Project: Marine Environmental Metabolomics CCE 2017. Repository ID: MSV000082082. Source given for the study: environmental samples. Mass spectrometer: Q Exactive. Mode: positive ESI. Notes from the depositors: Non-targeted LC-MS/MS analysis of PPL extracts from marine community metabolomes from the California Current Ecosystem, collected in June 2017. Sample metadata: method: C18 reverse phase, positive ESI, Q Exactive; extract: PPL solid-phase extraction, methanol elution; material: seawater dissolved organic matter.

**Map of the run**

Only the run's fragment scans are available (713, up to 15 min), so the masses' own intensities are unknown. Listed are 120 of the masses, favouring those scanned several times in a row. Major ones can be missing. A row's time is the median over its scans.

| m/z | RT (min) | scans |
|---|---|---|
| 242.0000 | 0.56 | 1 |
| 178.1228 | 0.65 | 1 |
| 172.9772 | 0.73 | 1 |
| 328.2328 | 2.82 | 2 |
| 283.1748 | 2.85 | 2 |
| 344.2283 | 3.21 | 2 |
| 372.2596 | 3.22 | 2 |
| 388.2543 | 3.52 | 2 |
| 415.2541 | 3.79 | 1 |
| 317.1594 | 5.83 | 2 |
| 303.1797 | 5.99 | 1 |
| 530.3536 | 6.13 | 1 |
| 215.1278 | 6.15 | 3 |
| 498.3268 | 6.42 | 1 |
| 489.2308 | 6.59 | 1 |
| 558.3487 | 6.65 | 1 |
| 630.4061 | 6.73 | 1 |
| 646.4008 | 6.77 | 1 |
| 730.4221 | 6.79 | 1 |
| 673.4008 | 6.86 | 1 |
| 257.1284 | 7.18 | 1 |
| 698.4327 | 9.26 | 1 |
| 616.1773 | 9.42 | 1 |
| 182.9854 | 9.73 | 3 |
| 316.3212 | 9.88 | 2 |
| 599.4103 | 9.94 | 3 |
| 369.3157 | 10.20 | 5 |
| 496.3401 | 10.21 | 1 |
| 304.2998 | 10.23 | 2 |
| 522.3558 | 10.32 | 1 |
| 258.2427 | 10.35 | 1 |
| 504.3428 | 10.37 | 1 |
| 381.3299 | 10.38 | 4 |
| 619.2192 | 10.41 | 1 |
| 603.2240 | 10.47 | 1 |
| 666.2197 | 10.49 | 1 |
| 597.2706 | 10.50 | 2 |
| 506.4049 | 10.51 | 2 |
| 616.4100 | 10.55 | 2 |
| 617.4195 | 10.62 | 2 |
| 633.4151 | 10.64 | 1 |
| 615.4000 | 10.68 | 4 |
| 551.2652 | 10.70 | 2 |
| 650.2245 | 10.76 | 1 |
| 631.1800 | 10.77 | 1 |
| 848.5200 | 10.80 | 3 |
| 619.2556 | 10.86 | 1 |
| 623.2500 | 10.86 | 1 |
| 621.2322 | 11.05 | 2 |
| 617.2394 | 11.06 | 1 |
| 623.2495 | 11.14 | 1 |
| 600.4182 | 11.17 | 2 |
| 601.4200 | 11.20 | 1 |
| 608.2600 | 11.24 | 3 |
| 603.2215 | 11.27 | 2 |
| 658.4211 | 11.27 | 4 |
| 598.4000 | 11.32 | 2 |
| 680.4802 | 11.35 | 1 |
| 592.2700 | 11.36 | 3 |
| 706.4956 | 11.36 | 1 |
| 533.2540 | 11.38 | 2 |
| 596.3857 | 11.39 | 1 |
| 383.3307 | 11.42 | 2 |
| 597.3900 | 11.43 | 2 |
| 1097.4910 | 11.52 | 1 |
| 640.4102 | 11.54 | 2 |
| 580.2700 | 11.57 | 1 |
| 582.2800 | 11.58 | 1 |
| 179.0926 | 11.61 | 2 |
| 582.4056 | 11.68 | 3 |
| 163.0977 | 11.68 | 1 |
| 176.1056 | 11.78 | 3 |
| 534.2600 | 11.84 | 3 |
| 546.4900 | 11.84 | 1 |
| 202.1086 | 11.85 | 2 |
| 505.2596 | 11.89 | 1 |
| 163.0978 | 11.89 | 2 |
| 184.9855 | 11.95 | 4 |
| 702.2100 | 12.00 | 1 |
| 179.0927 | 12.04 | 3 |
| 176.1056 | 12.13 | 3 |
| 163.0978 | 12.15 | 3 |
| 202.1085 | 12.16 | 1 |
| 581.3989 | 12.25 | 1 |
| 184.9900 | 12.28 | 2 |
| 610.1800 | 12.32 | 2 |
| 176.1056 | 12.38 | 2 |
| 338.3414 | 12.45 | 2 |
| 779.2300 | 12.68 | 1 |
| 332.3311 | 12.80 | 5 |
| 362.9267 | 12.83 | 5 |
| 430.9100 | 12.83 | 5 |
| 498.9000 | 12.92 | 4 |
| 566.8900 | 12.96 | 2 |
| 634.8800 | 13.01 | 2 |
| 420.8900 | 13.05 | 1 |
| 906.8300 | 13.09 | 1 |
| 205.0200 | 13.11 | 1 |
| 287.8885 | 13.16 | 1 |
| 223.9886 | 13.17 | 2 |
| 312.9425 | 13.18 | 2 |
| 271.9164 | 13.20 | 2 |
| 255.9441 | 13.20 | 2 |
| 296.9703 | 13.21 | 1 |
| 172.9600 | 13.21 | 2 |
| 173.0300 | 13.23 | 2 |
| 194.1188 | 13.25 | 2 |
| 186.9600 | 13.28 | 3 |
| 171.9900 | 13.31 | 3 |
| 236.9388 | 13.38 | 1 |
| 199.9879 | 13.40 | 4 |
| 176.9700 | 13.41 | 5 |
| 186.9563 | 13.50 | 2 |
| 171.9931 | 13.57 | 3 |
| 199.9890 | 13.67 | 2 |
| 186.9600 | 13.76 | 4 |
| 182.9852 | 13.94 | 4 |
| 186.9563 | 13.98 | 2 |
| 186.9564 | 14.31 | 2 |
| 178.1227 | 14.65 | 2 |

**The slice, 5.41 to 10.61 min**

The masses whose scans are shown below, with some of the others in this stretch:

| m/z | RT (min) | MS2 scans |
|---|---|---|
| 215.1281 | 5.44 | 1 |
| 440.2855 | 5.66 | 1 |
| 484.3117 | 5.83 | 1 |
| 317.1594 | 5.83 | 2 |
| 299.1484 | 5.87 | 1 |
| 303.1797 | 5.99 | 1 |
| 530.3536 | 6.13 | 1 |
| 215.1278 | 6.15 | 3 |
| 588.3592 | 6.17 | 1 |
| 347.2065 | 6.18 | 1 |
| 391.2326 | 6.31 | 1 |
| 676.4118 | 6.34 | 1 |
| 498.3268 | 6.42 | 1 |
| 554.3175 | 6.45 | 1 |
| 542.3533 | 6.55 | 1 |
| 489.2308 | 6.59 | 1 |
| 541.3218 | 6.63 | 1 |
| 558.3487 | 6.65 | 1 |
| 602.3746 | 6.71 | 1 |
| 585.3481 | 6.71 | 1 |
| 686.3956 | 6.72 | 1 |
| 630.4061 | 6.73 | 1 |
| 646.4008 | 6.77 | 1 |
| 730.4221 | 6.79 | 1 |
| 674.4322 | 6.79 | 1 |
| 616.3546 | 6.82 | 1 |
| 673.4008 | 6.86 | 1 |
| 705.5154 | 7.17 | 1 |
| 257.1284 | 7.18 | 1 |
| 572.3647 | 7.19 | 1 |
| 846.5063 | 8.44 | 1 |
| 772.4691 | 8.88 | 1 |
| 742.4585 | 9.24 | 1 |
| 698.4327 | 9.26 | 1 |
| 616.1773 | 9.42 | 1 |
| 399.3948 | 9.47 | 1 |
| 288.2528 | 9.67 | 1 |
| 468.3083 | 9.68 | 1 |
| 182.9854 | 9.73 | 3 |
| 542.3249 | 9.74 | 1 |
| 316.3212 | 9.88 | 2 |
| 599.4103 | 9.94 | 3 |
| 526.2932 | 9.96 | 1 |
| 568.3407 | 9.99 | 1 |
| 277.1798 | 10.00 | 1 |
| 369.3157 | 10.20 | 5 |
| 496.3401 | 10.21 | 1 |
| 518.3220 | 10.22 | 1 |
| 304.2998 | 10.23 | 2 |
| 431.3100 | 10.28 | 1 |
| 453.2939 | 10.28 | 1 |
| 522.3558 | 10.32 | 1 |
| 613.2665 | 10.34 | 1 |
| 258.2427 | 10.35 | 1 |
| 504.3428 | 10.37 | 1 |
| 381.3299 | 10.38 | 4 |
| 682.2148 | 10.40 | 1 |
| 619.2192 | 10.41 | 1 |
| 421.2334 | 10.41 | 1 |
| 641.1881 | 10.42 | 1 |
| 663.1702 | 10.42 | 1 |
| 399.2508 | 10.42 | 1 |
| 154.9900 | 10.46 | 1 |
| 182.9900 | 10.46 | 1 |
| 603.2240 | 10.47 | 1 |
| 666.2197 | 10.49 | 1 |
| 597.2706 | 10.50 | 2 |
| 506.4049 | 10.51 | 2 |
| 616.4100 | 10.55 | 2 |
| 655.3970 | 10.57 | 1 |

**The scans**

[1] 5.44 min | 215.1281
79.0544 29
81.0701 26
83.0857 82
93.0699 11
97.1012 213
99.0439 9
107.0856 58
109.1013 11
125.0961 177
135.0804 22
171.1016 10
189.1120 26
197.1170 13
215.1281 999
[M+H]+ of C11H18O4; best candidate, uncertain: Ethylene azelate, O=C1CCCCCCCC(=O)OCCO1.
Possible structures (probability):
  Ethylene azelate, O=C1CCCCCCCC(=O)OCCO1 as [M+H]+: 0.52
  9-(2-hydroxyethoxy)-9-oxononanoic acid, O=C(O)CCCCCCCC(=O)OCCO as [M+H-H2O]+ (in silico): 0.05
  other: 0.43
Peak assignments:
  79.0544 C6H7+
  81.0701 C6H9+
  83.0857 C6H11+
  93.0699 C7H9+
  97.1012 C7H13+
  99.0439 C5H7O2+
  107.0856 C8H11+
  109.1013 C8H13+
  125.0961 C8H13O+
  135.0804 C9H11O+
  171.1016 C9H15O3+
  189.1120 C9H17O4+
  197.1170 C11H17O3+
  215.1281 C11H19O4+ (precursor)

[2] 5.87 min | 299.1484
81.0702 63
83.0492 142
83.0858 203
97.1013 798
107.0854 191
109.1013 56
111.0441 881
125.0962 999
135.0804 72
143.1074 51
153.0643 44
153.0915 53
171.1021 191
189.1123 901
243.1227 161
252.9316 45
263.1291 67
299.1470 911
Ranked ion formulas (unconfirmed): C15H23O6+ 0.85. The first would be C15H22O6 as [M+H]+. If C15H23O6+: fragments: 263.1291 C15H19O4+, 243.1227 C12H19O5+, 189.1123 C9H17O4+, 171.1021 C9H15O3+, 153.0915 C9H13O2+, 143.1074 C8H15O2+, 135.0804 C9H11O+, 125.0962 C8H13O+, 111.0441 C6H7O2+, 109.1013 C8H13+, 107.0854 C8H11+, 97.1013 C7H13+, 83.0858 C6H11+, 83.0492 C5H7O+, 81.0702 C6H9+.

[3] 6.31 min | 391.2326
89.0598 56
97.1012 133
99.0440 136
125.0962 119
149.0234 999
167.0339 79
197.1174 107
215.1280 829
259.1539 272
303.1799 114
Ion C19H35O8+, likely [M+H]+ of C19H34O8; structure open.
Possible structures for C19H34O8 [M+H]+ (probability):
  O=C1CCCCCCCC(=O)OCCOCCOCCOCCOCCO1 (in silico): 0.16
  other: 0.84
Peak assignments:
  89.0598 C4H9O2+
  97.1012 C7H13+
  99.0440 C5H7O2+
  125.0962 C8H13O+
  149.0234 C8H5O3+
  167.0339 C8H7O4+
  197.1174 C11H17O3+
  215.1280 C11H19O4+
  259.1539 C13H23O5+
  303.1799 C15H27O6+

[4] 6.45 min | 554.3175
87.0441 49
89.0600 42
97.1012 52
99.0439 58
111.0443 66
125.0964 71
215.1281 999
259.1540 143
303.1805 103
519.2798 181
Ion C25H48NO12+, likely [M+NH4]+ of C25H44O12; structure open. Class: Carboxylic acids and derivatives.
Peak assignments:
  87.0441 C4H7O2+
  89.0600 C4H9O2+
  97.1012 C7H13+
  99.0439 C5H7O2+
  111.0443 C6H7O2+
  125.0964 C8H13O+
  215.1281 C11H19O4+
  259.1540 C13H23O5+
  303.1805 C15H27O6+
  519.2798 C25H43O11+

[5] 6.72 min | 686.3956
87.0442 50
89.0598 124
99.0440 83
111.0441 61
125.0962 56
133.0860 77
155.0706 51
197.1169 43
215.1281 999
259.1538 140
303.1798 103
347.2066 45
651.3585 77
Ion C31H60NO15+, likely [M+NH4]+ of C31H56O15; structure open.
Peak assignments:
  87.0442 C4H7O2+
  89.0598 C4H9O2+
  99.0440 C5H7O2+
  111.0441 C6H7O2+
  125.0962 C8H13O+
  133.0860 C6H13O3+
  155.0706 C8H11O3+
  197.1169 C11H17O3+
  215.1281 C11H19O4+
  259.1538 C13H23O5+
  303.1798 C15H27O6+
  347.2066 C17H31O7+
  651.3585 C31H55O14+

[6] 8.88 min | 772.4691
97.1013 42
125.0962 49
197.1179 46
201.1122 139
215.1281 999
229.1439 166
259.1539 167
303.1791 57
Tentative composition C36H70NO16+.
Possible structures for C36H66O16 [M+NH4]+ (probability):
  O=C(O)CCCCCCCC(=O)OCCOCCOCCOCCOCCOCCOCCOCCOCCOC(=O)CCCCCCCC(=O)O (in silico): 0.15
  other: 0.85
Peak assignments:
  97.1013 C7H13+
  125.0962 C8H13O+
  197.1179 C11H17O3+
  201.1122 C10H17O4+
  215.1281 C11H19O4+
  229.1439 C12H21O4+
  259.1539 C13H23O5+
  303.1791 C15H27O6+

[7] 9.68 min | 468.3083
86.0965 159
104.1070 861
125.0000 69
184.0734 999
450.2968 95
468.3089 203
LPC 14:0, C22H46NO7P, [M+H]+; lysophosphatidylcholine by its class-specific fragments.
Peak assignments:
  86.0965 C5H12N+
  104.1070 C5H14NO+
  125.0000 C2H6O4P+
  184.0734 C5H15NO4P+
  450.2968 C22H45NO6P+
  468.3089 C22H47NO7P+ (precursor)

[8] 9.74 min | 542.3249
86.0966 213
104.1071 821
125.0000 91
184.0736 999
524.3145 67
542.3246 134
lysophosphatidylcholine; LPC 20:5; C28H48NO7P; [M+H]+.
Peak assignments:
  86.0966 C5H12N+
  104.1071 C5H14NO+
  125.0000 C2H6O4P+
  184.0736 C5H15NO4P+
  524.3145 C28H47NO6P+
  542.3246 C28H49NO7P+ (precursor)

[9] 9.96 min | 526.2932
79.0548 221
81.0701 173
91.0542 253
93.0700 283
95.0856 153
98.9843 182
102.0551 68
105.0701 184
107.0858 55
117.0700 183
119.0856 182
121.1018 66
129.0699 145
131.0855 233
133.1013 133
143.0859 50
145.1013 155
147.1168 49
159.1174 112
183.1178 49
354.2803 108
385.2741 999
[M+H]+ of LPE 22:6, C27H44NO7P (rule-based lipid annotation).
Peak assignments:
  79.0548 C6H7+
  81.0701 C6H9+
  91.0542 C7H7+
  93.0700 C7H9+
  95.0856 C7H11+
  98.9843 H4O4P+
  102.0551 C4H8NO2+
  105.0701 C8H9+
  107.0858 C8H11+
  117.0700 C9H9+
  119.0856 C9H11+
  121.1018 C9H13+
  129.0699 C10H9+
  131.0855 C10H11+
  133.1013 C10H13+
  143.0859 C11H11+
  145.1013 C11H13+
  147.1168 C11H15+
  159.1174 C12H15+
  183.1178 C14H15+
  354.2803 C24H36NO+
  385.2741 C25H37O3+

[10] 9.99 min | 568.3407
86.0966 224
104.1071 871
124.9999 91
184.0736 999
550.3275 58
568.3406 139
LPC 22:6, C30H50NO7P, [M+H]+; lysophosphatidylcholine by its class-specific fragments.
Peak assignments:
  86.0966 C5H12N+
  104.1071 C5H14NO+
  124.9999 C2H6O4P+
  184.0736 C5H15NO4P+
  550.3275 C30H49NO6P+
  568.3406 C30H51NO7P+ (precursor)

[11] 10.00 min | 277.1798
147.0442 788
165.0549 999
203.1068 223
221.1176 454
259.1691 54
Ion formula C17H25O3+; adduct and structure open. Class: Cinnamic acids and derivatives.
Peak assignments:
  147.0442 C9H7O2+
  165.0549 C9H9O3+
  203.1068 C13H15O2+
  221.1176 C13H17O3+
  259.1691 C17H23O2+

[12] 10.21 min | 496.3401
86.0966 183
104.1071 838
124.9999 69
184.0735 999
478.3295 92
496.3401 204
Lipid: LPC 16:0 (C24H50NO7P, [M+H]+).
Peak assignments:
  86.0966 C5H12N+
  104.1071 C5H14NO+
  124.9999 C2H6O4P+
  184.0735 C5H15NO4P+
  478.3295 C24H49NO6P+
  496.3401 C24H51NO7P+ (precursor)

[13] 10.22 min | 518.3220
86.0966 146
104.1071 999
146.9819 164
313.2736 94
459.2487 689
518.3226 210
Appears at about the same time as scan 12, and together they fit one molecule, C24H50NO7P, as [M+H]+ there and [M+Na]+ here. Lipid LPC 16:0 (C24H50NO7P, [M+Na]+), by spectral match. Belongs to lysophosphatidylcholine.
Peak assignments:
  86.0966 C5H12N+
  104.1071 C5H14NO+
  146.9819 C2H5NaO4P+
  313.2736 C19H37O3+
  459.2487 C21H41NaO7P+
  518.3226 C24H50NNaO7P+ (precursor)

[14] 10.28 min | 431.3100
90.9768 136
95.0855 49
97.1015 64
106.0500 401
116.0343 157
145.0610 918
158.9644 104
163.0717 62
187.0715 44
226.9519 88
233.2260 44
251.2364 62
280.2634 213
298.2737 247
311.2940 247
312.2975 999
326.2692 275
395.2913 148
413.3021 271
Ion C22H43N2O6+, likely [M+H]+ of C22H42N2O6; structure open. Class: Carboxylic acids and derivatives.
Possible structures for C22H42N2O6 [M+H]+ (probability):
  N-3-hydroxy-13-methyl-hexadecanoyl glycyl-serine, CC(C)CCCCCCCCCCCC(O)CC(=O)NCC(=O)NC(CO)C(=O)O: 0.12
  CCCCCCCCCCCCCCC(O)CC(=O)NCC(=O)NC(CO)C(=O)O (in silico): 0.05
  other: 0.83
Peak assignments:
  95.0855 C7H11+
  97.1015 C7H13+
  106.0500 C3H8NO3+
  116.0343 C4H6NO3+
  145.0610 C5H9N2O3+
  163.0717 C5H11N2O4+
  187.0715 C7H11N2O4+
  233.2260 C17H29+
  251.2364 C17H31O+
  280.2634 C18H34NO+
  298.2737 C18H36NO2+
  311.2940 C20H39O2+
  326.2692 C19H36NO3+
  395.2913 C22H39N2O4+
  413.3021 C22H41N2O5+

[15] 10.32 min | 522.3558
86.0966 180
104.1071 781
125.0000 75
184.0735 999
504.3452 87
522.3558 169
lysophosphatidylcholine; LPC 18:1; C26H52NO7P; [M+H]+.
Peak assignments:
  86.0966 C5H12N+
  104.1071 C5H14NO+
  125.0000 C2H6O4P+
  184.0735 C5H15NO4P+
  504.3452 C26H51NO6P+
  522.3558 C26H53NO7P+ (precursor)

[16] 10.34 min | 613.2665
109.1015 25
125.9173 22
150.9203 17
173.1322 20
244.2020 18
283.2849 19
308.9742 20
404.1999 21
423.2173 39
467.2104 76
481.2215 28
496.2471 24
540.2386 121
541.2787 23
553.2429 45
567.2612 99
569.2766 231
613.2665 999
Ion C34H37N4O7+, likely [M+H]+ of C34H36N4O7; structure open. Class: Tetrapyrroles and derivatives.
Possible structures for C34H36N4O7 [M+H]+ (probability):
  COC(=O)CCC1=C(C)C2=NC1=CC1=NC(=CC3=C(O)C(C)(C(=O)O)C(=CC4=NC(=C2)C(C)=C4C)N3)C(C)=C1CCC(=O)OC (in silico): 0.06
  CCC1=C(C)C2=CC3=NC(=C(C)C3=C(C)O)C=C3NC(=C(CC(=O)O)C4=NC(=CC1=N2)C(C)=C4C(=O)O)C(CCC(=O)O)C3C (in silico): 0.04
  other: 0.90
Peak assignments:
  109.1015 C8H13+
  173.1322 C13H17+
  244.2020 C12H26N3O2+
  540.2386 C33H34NO6+
  541.2787 C32H37N4O4+
  553.2429 C32H33N4O5+
  567.2612 C33H35N4O5+
  569.2766 C33H37N4O5+
  613.2665 C34H37N4O7+ (precursor)

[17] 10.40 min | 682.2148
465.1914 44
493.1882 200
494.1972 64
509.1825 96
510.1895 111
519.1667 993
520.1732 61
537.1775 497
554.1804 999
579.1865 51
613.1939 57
Ranked ion formulas (unconfirmed): C34H36NO14+ 0.25.

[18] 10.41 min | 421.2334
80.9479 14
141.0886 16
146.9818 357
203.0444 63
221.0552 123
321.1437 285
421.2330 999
Ion C18H39NaO7P+, likely [M+Na]+ of C18H39O7P; structure open. Class: Organic phosphoric acids and derivatives.
Possible structures for C18H39O7P [M+Na]+ (probability):
  Tri(butoxyethyl)phosphate, CCCCOCCOP(=O)(OCCOCCCC)OCCOCCCC: 0.17
  other: 0.83
Peak assignments:
  141.0886 C6H14NaO2+
  146.9818 C2H5NaO4P+
  203.0444 C6H13NaO4P+
  221.0552 C6H15NaO5P+
  321.1437 C12H27NaO6P+
  421.2330 C18H39NaO7P+ (precursor)

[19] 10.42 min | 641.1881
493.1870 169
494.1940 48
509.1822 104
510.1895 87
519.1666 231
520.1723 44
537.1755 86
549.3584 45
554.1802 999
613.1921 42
Ranked ion formulas (unconfirmed): C32H33O14+ 0.61. The first would be C32H32O14 as [M+H]+. If C32H33O14+: assigned product ions: 613.1921 C31H33O13+, 537.1755 C29H29O10+, 519.1666 C29H27O9+, 509.1822 C28H29O9+, 493.1870 C28H29O8+.

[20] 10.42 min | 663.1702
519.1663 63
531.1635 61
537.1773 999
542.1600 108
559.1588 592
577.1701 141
Ranked ion formulas (unconfirmed): C34H31O14+ 0.48. Mass differences fit C3H2O3 to 577.1701.

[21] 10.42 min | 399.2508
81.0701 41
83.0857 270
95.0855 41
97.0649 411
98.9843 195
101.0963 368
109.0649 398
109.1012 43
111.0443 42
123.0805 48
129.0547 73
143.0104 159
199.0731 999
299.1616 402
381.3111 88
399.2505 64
Comes out with scan 18, and the two masses fit one molecule, C18H39O7P, as [M+Na]+ there and [M+H]+ here. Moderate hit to Tri(butoxyethyl)phosphate, C(COP(=O)(OCCOCCCC)OCCOCCCC)OCCCC; C18H39O7P as [M+H]+. The formula is firmer than the structure. Belongs to Organic phosphoric acids and derivatives.
Peak assignments:
  83.0857 C6H11+
  98.9843 H4O4P+
  101.0963 C6H13O+
  143.0104 C2H8O5P+
  199.0731 C6H16O5P+
  299.1616 C12H28O6P+
  399.2505 C18H40O7P+ (precursor)

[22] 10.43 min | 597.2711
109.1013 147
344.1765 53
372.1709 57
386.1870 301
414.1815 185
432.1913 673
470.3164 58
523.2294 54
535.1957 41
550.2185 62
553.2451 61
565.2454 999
Mass differences fit CH4O to 565.2454. Fragments with one fitting formula: 109.1013 C8H13+.

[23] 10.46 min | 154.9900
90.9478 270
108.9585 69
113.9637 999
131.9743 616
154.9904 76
Reads as inorganic or metal-containing ion.

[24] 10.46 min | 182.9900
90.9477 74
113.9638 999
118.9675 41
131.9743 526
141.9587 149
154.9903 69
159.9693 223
Reads as inorganic or metal-containing ion.

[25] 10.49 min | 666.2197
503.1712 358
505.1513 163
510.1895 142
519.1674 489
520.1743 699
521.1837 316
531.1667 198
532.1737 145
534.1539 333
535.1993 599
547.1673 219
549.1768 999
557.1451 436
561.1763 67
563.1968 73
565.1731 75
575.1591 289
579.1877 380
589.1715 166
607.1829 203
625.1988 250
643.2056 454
Ranked ion formulas (unconfirmed): C34H36NO13+ 0.34.

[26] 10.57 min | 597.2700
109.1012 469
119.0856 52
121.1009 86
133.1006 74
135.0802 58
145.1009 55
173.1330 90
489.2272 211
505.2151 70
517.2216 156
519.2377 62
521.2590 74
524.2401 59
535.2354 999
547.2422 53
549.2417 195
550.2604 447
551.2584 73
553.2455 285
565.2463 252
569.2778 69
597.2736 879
Fragments with one fitting formula: 173.1330 C13H17+, 145.1009 C11H13+, 133.1006 C10H13+, 121.1009 C9H13+, 119.0856 C9H11+, 109.1012 C8H13+.

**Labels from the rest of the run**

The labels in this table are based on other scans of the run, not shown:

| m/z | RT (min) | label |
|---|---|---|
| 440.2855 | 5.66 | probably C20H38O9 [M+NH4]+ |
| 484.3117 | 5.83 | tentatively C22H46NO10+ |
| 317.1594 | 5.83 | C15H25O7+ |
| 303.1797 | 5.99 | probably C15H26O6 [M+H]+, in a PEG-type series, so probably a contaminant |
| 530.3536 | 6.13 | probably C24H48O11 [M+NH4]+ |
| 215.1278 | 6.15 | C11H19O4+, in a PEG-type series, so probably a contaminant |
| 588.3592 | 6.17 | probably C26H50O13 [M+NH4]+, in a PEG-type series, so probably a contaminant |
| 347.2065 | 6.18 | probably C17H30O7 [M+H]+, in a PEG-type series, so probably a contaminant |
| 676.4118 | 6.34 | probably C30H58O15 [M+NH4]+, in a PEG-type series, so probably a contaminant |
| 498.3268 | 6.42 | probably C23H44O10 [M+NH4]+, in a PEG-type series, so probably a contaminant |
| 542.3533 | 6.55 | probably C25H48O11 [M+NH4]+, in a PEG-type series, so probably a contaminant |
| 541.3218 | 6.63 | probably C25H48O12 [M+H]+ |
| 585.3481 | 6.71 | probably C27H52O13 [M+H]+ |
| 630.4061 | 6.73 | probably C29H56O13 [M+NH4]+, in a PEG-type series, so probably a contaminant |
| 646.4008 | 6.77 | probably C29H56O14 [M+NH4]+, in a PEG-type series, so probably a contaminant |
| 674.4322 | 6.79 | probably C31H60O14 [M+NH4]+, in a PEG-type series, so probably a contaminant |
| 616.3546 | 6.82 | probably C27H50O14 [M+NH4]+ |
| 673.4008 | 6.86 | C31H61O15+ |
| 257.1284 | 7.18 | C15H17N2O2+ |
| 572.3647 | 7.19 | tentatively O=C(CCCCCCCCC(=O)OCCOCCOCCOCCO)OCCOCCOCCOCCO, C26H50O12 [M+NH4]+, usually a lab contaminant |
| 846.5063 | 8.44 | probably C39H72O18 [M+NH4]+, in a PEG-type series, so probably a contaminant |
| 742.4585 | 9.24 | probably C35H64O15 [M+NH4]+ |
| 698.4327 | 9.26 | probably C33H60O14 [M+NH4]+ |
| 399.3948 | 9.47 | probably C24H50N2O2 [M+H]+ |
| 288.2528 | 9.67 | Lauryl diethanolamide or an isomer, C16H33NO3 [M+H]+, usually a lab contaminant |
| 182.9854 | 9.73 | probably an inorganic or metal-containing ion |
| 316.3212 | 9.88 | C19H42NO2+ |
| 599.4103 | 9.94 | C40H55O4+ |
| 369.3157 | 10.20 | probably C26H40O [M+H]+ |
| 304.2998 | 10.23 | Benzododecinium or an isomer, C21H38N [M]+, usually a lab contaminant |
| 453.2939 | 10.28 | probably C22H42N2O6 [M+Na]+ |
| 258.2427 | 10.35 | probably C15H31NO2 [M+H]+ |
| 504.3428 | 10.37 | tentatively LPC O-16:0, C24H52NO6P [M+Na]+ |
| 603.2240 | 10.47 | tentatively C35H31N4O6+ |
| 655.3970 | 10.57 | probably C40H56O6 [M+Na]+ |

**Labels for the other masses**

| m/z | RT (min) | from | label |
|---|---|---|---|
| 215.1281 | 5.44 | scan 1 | tentatively Ethylene azelate, C11H18O4 [M+H]+, usually a lab contaminant |
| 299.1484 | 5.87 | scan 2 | unknown |
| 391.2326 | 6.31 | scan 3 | probably C19H34O8 [M+H]+, in a PEG-type series, so probably a contaminant |
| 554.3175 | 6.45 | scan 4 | probably C25H44O12 [M+NH4]+ |
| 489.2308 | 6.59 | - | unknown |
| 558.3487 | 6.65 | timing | probably [M+NH4]+ of the molecule that gives 541.3218 (C25H48O12) |
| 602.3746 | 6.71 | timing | probably [M+NH4]+ of the molecule that gives 585.3481 (C27H52O13) |
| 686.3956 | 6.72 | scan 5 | probably C31H56O15 [M+NH4]+ |
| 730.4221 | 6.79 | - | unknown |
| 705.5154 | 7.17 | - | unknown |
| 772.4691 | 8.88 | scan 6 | tentatively C36H70NO16+ |
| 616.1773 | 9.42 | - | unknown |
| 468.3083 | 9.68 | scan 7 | LPC 14:0, C22H46NO7P [M+H]+ |
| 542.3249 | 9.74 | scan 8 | LPC 20:5, C28H48NO7P [M+H]+ |
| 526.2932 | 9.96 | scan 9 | LPE 22:6, C27H44NO7P [M+H]+ |
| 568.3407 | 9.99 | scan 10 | LPC 22:6, C30H50NO7P [M+H]+ |
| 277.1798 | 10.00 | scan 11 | C17H25O3+ |
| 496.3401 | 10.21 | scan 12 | LPC 16:0, C24H50NO7P [M+H]+ |
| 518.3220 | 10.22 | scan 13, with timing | probably [M+Na]+ of the molecule that gives 496.3401 (LPC 16:0) |
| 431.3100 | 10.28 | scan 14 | probably C22H42N2O6 [M+H]+ |
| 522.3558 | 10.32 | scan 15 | LPC 18:1, C26H52NO7P [M+H]+ |
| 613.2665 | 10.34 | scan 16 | probably C34H36N4O7 [M+H]+ |
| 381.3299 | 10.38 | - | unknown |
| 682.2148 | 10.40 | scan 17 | unknown |
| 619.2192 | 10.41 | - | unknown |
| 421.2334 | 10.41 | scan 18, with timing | probably [M+Na]+ of the molecule that gives 399.2508 (tentatively Tri(butoxyethyl)phosphate or an isomer), usually a lab contaminant |
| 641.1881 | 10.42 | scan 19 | unknown |
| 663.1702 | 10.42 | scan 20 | unknown |
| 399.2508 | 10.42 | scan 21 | tentatively Tri(butoxyethyl)phosphate or an isomer, C18H39O7P [M+H]+, usually a lab contaminant |
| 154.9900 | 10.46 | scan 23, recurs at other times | probably an inorganic or metal-containing ion (perhaps background, or a peak's tail) |
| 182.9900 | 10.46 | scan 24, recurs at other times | probably an inorganic or metal-containing ion (perhaps background, or a peak's tail) |
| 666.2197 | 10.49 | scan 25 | unknown |
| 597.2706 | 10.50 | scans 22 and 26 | unknown |
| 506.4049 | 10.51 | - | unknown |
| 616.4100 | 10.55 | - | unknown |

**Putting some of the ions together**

- At 6.63 min, 2 masses probably come from one molecule, C25H48O12: 541.3218 [M+H]+ and 558.3487 [M+NH4]+.
- At 6.71 min, 2 masses probably come from one molecule, C27H52O13: 585.3481 [M+H]+ and 602.3746 [M+NH4]+.
- At 10.21 min, 2 masses probably come from one molecule, LPC 16:0 (C24H50NO7P): 496.3401 [M+H]+ and 518.3220 [M+Na]+.
- At 10.42 min, 2 masses probably come from one molecule, tentatively Tri(butoxyethyl)phosphate or an isomer (C18H39O7P), usually a lab contaminant: 399.2508 [M+H]+ and 421.2334 [M+Na]+.